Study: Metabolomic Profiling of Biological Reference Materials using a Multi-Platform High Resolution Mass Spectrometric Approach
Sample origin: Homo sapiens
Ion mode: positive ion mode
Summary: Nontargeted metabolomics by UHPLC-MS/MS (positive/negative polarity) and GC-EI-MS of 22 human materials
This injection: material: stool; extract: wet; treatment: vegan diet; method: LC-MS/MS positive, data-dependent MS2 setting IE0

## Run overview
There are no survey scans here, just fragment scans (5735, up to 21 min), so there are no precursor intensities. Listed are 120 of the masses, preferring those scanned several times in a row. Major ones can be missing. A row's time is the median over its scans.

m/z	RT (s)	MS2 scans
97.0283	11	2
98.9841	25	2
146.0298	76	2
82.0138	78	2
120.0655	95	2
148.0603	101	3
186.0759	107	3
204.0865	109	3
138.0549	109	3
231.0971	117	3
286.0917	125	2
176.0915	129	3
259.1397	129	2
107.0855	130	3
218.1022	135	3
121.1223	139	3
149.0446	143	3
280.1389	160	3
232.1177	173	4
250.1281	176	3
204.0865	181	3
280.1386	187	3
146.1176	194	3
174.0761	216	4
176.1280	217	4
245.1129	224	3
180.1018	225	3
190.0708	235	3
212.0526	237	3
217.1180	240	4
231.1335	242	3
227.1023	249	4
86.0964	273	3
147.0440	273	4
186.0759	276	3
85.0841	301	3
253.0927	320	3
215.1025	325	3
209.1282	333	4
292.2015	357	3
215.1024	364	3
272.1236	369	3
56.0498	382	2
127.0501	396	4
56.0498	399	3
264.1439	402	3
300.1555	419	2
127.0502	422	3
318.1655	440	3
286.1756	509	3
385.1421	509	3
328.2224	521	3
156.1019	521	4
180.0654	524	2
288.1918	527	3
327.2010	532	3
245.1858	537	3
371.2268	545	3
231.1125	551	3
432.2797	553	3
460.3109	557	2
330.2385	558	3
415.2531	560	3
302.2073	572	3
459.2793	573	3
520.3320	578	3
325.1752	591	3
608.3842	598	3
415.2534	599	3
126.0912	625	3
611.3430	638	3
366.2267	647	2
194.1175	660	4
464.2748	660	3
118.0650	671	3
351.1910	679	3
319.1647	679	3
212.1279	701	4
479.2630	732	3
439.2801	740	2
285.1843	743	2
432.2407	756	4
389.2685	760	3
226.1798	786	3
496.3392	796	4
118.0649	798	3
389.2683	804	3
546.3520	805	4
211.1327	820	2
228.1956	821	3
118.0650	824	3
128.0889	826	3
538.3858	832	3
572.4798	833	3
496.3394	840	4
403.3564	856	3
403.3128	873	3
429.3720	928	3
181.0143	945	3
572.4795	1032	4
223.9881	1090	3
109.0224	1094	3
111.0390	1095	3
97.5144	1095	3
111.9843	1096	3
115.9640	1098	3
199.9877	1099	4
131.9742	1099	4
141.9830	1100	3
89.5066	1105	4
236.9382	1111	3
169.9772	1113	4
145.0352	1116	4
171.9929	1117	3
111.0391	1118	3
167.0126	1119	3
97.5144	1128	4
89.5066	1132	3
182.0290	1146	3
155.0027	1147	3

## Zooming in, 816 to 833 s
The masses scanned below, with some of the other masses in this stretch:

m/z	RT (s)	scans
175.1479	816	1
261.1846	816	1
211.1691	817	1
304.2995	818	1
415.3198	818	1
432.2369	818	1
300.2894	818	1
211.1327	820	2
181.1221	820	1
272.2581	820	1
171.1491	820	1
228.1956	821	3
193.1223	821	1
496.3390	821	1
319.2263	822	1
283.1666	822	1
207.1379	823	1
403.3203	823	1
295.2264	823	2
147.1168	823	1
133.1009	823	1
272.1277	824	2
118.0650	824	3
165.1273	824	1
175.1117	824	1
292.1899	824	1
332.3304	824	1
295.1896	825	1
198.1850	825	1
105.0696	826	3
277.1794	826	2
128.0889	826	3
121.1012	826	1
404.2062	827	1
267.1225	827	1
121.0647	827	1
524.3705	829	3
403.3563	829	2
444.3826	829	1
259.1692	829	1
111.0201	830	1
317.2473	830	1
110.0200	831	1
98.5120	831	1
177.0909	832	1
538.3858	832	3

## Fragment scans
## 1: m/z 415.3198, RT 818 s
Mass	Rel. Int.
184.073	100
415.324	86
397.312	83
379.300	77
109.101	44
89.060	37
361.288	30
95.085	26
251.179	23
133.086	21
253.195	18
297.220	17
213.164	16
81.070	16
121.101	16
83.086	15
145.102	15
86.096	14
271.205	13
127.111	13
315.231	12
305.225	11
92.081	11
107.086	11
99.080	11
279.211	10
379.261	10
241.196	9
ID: Mass differences fit 3 H2O to 361.288. By mass alone: 145.102 C11H13+, 133.086 C6H13O3+, 127.111 C8H15O+, 121.101 C9H13+, 109.101 C8H13+, 107.086 C8H11+, 99.080 C6H11O+, 95.085 C7H11+, 89.060 C4H9O2+, 86.096 C5H12N+, 83.086 C6H11+, 81.070 C6H9+. Possible markers: 133.086 (polyethylene glycol unit), 89.060 (polyethylene glycol unit).

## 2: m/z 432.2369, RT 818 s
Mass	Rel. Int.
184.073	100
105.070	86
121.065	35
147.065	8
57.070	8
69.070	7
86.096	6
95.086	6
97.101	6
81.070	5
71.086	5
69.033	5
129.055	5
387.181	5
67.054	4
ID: Formula candidates: C24H34NO6+, score 0.52. If C24H34NO6+: fragment formulas: 387.181 C22H27O6+, 147.065 C6H11O4+, 129.055 C6H9O3+, 121.065 C8H9O+, 105.070 C8H9+, 97.101 C7H13+, 95.086 C7H11+, 81.070 C6H9+, 71.086 C5H11+, 69.070 C5H9+, 69.033 C4H5O+, 67.054 C5H7+, 57.070 C4H9+.

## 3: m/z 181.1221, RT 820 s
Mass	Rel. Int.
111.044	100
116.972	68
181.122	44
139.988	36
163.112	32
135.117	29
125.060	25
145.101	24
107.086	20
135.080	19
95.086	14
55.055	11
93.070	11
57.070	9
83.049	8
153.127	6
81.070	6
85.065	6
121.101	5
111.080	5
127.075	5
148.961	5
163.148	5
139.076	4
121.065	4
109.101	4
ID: C11H17O2+; most likely C11H16O2 as [M+H]+. No structure assigned.
Assigned peaks:
m/z 181.122 C11H17O2+ precursor
m/z 163.112 C11H15O+
m/z 153.127 C10H17O+
m/z 145.101 C11H13+
m/z 139.076 C8H11O2+
m/z 135.117 C10H15+
m/z 135.080 C9H11O+
m/z 127.075 C7H11O2+
m/z 125.060 C7H9O2+
m/z 121.101 C9H13+
m/z 121.065 C8H9O+
m/z 111.080 C7H11O+
m/z 111.044 C6H7O2+
m/z 109.101 C8H13+
m/z 107.086 C8H11+
m/z 95.086 C7H11+
m/z 93.070 C7H9+
m/z 85.065 C5H9O+
m/z 83.049 C5H7O+
m/z 81.070 C6H9+
m/z 57.070 C4H9+
m/z 55.055 C4H7+
Structure candidates for C11H16O2 [M+H]+, most likely first:
Dihydroactinidiolide, CC1(C)CCCC2(C)OC(=O)C=C12: 18%
none of these: 82%

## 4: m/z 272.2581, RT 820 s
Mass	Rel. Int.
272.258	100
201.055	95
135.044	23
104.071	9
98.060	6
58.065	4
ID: Composition C16H34NO2+; not identified further.

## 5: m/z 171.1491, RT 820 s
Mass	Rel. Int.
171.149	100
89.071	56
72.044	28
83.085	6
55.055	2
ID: C9H19N2O+; most likely C9H18N2O as [M+H]+. No structure assigned.
Assigned peaks:
m/z 171.149 C9H19N2O+ precursor
m/z 89.071 C3H9N2O+
m/z 83.085 C6H11+
m/z 72.044 C3H6NO+
m/z 55.055 C4H7+
Structure candidates for C9H18N2O [M+H]+, most likely first:
3-Cyclohexyl-1,1-dimethylurea, CN(C)C(=O)NC1CCCCC1: 28%
none of these: 72%

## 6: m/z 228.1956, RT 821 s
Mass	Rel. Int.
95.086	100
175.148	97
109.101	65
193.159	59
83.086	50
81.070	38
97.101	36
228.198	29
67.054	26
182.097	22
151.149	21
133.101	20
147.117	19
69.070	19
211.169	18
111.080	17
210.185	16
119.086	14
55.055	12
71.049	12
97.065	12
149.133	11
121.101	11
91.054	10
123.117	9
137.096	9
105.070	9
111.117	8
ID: Composition C13H26NO2+; not identified further.
Assigned peaks:
m/z 228.198 C13H26NO2+ precursor
m/z 211.169 C13H23O2+
m/z 210.185 C13H24NO+
m/z 193.159 C13H21O+
m/z 175.148 C13H19+
m/z 151.149 C11H19+
m/z 149.133 C11H17+
m/z 147.117 C11H15+
m/z 133.101 C10H13+
m/z 123.117 C9H15+
m/z 121.101 C9H13+
m/z 119.086 C9H11+
m/z 111.117 C8H15+
m/z 111.080 C7H11O+
m/z 109.101 C8H13+
m/z 105.070 C8H9+
m/z 97.101 C7H13+
m/z 97.065 C6H9O+
m/z 95.086 C7H11+
m/z 91.054 C7H7+
m/z 83.086 C6H11+
m/z 81.070 C6H9+
m/z 71.049 C4H7O+
m/z 69.070 C5H9+
m/z 67.054 C5H7+
m/z 55.055 C4H7+

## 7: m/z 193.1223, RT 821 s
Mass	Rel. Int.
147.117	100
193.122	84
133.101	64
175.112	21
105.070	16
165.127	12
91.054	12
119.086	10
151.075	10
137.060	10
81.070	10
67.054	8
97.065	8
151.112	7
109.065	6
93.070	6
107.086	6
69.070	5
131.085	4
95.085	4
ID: Composition C12H17O2+; not identified further.
Assigned peaks:
m/z 193.122 C12H17O2+ precursor
m/z 175.112 C12H15O+
m/z 165.127 C11H17O+
m/z 151.112 C10H15O+
m/z 151.075 C9H11O2+
m/z 147.117 C11H15+
m/z 137.060 C8H9O2+
m/z 133.101 C10H13+
m/z 131.085 C10H11+
m/z 119.086 C9H11+
m/z 109.065 C7H9O+
m/z 107.086 C8H11+
m/z 105.070 C8H9+
m/z 97.065 C6H9O+
m/z 95.085 C7H11+
m/z 93.070 C7H9+
m/z 91.054 C7H7+
m/z 81.070 C6H9+
m/z 69.070 C5H9+
m/z 67.054 C5H7+

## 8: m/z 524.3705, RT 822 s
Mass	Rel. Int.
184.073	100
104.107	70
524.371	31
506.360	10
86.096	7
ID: Lipid: LPC 18:0 (C26H54NO7P, [M+H]+). Branching and the place of the chain on the backbone are not determined.
Assigned peaks:
m/z 524.371 C26H55NO7P+ precursor
m/z 506.360 C26H53NO6P+
m/z 184.073 C5H15NO4P+
m/z 104.107 C5H14NO+
m/z 86.096 C5H12N+

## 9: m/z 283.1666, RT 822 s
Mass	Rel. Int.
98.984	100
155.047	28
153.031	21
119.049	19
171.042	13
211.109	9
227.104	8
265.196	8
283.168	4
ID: Ion formula probably C12H28O5P+. Another ion of the same compound would help confirm this.
Assigned peaks:
m/z 283.168 C12H28O5P+ precursor
m/z 227.104 C8H20O5P+
m/z 211.109 C8H20O4P+
m/z 171.042 C4H12O5P+
m/z 155.047 C4H12O4P+
m/z 153.031 C4H10O4P+
m/z 119.049 C8H7O+
m/z 98.984 H4O4P+

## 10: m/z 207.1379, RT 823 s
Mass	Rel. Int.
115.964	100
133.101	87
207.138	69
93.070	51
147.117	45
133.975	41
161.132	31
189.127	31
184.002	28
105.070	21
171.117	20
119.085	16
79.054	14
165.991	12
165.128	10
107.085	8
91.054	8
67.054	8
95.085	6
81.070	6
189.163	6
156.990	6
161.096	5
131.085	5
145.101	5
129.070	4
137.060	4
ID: Composition C13H19O2+; not identified further.
Assigned peaks:
m/z 207.138 C13H19O2+ precursor
m/z 189.127 C13H17O+
m/z 171.117 C13H15+
m/z 165.128 C11H17O+
m/z 161.132 C12H17+
m/z 161.096 C11H13O+
m/z 147.117 C11H15+
m/z 145.101 C11H13+
m/z 137.060 C8H9O2+
m/z 133.101 C10H13+
m/z 131.085 C10H11+
m/z 129.070 C10H9+
m/z 119.085 C9H11+
m/z 107.085 C8H11+
m/z 105.070 C8H9+
m/z 95.085 C7H11+
m/z 93.070 C7H9+
m/z 91.054 C7H7+
m/z 81.070 C6H9+
m/z 79.054 C6H7+
m/z 67.054 C5H7+

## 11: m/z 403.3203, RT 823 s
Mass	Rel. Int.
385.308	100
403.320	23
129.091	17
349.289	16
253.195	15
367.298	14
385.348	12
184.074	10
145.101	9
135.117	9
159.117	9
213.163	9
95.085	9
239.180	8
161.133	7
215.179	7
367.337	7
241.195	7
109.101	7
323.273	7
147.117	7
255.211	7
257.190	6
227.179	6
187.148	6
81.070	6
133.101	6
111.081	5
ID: Composition C26H43O3+; not identified further.

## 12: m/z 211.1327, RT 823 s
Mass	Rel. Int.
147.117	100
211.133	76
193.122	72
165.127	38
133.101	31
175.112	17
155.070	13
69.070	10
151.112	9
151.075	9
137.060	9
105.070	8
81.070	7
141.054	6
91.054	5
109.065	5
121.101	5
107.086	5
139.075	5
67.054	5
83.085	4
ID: Composition C12H19O3+; not identified further.
Assigned peaks:
m/z 211.133 C12H19O3+ precursor
m/z 193.122 C12H17O2+
m/z 175.112 C12H15O+
m/z 165.127 C11H17O+
m/z 155.070 C8H11O3+
m/z 151.112 C10H15O+
m/z 151.075 C9H11O2+
m/z 147.117 C11H15+
m/z 141.054 C7H9O3+
m/z 139.075 C8H11O2+
m/z 137.060 C8H9O2+
m/z 133.101 C10H13+
m/z 121.101 C9H13+
m/z 109.065 C7H9O+
m/z 107.086 C8H11+
m/z 105.070 C8H9+
m/z 91.054 C7H7+
m/z 83.085 C6H11+
m/z 81.070 C6H9+
m/z 69.070 C5H9+
m/z 67.054 C5H7+

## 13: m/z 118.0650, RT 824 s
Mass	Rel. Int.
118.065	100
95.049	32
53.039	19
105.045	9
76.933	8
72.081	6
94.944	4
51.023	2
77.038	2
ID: Composition C8H8N+; not identified further.

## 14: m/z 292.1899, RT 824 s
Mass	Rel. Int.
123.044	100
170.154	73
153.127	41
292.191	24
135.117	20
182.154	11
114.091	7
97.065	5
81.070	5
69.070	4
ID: Tentatively N-[(3,4-dihydroxyphenyl)methyl]-8-methylnon-6-enamide, CC(C)C=CCCCCC(=O)NCc1ccc(O)c(O)c1 (C17H25NO3, [M+H]+).
Assigned peaks:
m/z 292.191 C17H26NO3+ precursor
m/z 182.154 C11H20NO+
m/z 170.154 C10H20NO+
m/z 153.127 C10H17O+
m/z 135.117 C10H15+
m/z 123.044 C7H7O2+
m/z 114.091 C6H12NO+
m/z 97.065 C6H9O+
m/z 81.070 C6H9+
m/z 69.070 C5H9+
Structure candidates for C17H25NO3 [M+H]+, most likely first:
N-[(3,4-dihydroxyphenyl)methyl]-8-methylnon-6-enamide, CC(C)C=CCCCCC(=O)NCc1ccc(O)c(O)c1: 61%
none of these: 39%

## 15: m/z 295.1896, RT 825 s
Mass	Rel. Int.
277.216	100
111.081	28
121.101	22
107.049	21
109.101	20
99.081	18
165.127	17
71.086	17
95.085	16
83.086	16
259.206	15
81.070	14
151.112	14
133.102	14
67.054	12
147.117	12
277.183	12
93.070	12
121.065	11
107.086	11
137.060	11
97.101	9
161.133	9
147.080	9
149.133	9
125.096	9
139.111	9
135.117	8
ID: C17H27O4+; most likely C17H26O4 as [M+H]+. No structure assigned.
Assigned peaks:
m/z 165.127 C11H17O+
m/z 161.133 C12H17+
m/z 151.112 C10H15O+
m/z 149.133 C11H17+
m/z 147.117 C11H15+
m/z 147.080 C10H11O+
m/z 139.111 C9H15O+
m/z 137.060 C8H9O2+
m/z 135.117 C10H15+
m/z 133.102 C10H13+
m/z 125.096 C8H13O+
m/z 121.101 C9H13+
m/z 121.065 C8H9O+
m/z 111.081 C7H11O+
m/z 109.101 C8H13+
m/z 107.086 C8H11+
m/z 107.049 C7H7O+
m/z 99.081 C6H11O+
m/z 97.101 C7H13+
m/z 95.085 C7H11+
m/z 93.070 C7H9+
m/z 83.086 C6H11+
m/z 81.070 C6H9+
m/z 71.086 C5H11+
m/z 67.054 C5H7+
Structure candidates for C17H26O4 [M+H]+, most likely first:
6-Gingerol, CCCCCC(O)CC(=O)CCc1ccc(O)c(OC)c1: 15%
none of these: 85%

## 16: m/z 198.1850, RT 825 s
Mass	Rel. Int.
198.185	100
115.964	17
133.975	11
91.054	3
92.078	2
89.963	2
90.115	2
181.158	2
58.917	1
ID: Ion formula probably C12H24NO+. Another ion of the same compound would help confirm this.

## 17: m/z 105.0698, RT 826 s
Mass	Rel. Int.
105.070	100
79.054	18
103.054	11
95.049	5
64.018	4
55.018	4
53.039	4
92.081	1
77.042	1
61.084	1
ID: Composition C8H9+; not identified further.

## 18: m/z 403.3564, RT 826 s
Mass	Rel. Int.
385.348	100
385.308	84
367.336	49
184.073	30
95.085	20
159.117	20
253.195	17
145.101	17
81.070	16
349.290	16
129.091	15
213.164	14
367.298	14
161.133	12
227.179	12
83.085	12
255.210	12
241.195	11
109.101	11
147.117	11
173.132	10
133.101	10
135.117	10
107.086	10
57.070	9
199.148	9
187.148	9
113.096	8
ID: Mass differences fit 2 H2O to 367.336. By mass alone: 173.132 C13H17+, 161.133 C12H17+, 159.117 C12H15+, 147.117 C11H15+, 145.101 C11H13+, 135.117 C10H15+, 133.101 C10H13+, 129.091 C7H13O2+, 113.096 C7H13O+, 109.101 C8H13+, 107.086 C8H11+, 95.085 C7H11+, 83.085 C6H11+, 81.070 C6H9+, 57.070 C4H9+.

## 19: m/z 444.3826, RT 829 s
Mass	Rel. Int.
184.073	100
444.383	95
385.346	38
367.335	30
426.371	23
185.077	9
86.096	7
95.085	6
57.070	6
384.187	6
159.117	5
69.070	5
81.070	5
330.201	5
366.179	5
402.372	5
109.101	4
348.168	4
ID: By mass alone: 159.117 C12H15+, 95.085 C7H11+, 86.096 C5H12N+, 57.070 C4H9+.

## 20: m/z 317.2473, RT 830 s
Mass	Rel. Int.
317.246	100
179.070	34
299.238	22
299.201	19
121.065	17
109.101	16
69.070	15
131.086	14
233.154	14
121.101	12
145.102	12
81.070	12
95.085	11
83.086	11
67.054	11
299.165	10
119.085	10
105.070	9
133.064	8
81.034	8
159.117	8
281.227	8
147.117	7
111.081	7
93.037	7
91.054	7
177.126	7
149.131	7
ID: Composition C21H33O2+; not identified further.
Assigned peaks:
m/z 317.246 C21H33O2+ precursor
m/z 299.238 C21H31O+
m/z 281.227 C21H29+
m/z 233.154 C15H21O2+
m/z 177.126 C12H17O+
m/z 159.117 C12H15+
m/z 147.117 C11H15+
m/z 145.102 C11H13+
m/z 133.064 C9H9O+
m/z 131.086 C10H11+
m/z 121.101 C9H13+
m/z 121.065 C8H9O+
m/z 119.085 C9H11+
m/z 111.081 C7H11O+
m/z 109.101 C8H13+
m/z 105.070 C8H9+
m/z 95.085 C7H11+
m/z 91.054 C7H7+
m/z 83.086 C6H11+
m/z 81.070 C6H9+
m/z 81.034 C5H5O+
m/z 69.070 C5H9+
m/z 67.054 C5H7+

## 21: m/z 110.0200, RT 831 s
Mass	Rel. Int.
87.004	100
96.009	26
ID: Likely inorganic or metal-containing ion.

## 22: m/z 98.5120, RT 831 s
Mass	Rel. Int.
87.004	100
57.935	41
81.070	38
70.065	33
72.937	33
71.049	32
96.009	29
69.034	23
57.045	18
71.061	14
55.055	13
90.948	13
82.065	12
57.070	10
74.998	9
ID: No annotation.

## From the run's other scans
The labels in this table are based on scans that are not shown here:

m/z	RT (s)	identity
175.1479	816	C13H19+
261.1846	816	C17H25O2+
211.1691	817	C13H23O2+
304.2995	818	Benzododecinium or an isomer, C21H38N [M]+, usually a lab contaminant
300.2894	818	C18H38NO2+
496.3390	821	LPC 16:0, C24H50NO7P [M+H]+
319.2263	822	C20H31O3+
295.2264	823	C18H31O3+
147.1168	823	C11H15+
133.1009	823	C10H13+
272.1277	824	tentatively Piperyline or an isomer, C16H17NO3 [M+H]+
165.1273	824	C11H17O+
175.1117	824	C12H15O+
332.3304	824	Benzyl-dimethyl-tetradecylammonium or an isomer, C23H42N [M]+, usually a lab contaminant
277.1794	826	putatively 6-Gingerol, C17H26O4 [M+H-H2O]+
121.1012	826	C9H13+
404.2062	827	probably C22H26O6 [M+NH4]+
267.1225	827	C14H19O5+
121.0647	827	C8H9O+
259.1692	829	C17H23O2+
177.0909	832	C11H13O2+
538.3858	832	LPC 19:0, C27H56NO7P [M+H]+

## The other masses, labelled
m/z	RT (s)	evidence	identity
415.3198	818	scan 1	no label
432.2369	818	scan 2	no label
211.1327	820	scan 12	C12H19O3+
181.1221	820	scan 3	probably C11H16O2 [M+H]+
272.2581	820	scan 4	probably C16H34NO2+
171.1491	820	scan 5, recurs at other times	probably C9H18N2O [M+H]+ (perhaps background, or a peak's tail)
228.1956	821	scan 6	C13H26NO2+
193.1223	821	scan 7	C12H17O2+
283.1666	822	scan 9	tentatively C12H28O5P+
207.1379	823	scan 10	C13H19O2+
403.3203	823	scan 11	probably C26H43O3+
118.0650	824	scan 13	probably C8H8N+
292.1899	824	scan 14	tentatively N-[(3,4-dihydroxyphenyl)methyl]-8-methylnon-6-enamide, C17H25NO3 [M+H]+
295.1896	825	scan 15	probably C17H26O4 [M+H]+
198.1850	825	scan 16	tentatively C12H24NO+
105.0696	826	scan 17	probably C8H9+
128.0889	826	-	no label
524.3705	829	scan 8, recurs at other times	LPC 18:0, C26H54NO7P [M+H]+ (perhaps background, or a peak's tail)
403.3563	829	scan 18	no label
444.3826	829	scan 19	no label
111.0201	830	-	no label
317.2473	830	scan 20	C21H33O2+
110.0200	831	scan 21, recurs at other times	probably an inorganic or metal-containing ion (perhaps background, or a peak's tail)
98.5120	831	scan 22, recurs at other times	no label (perhaps background, or a peak's tail)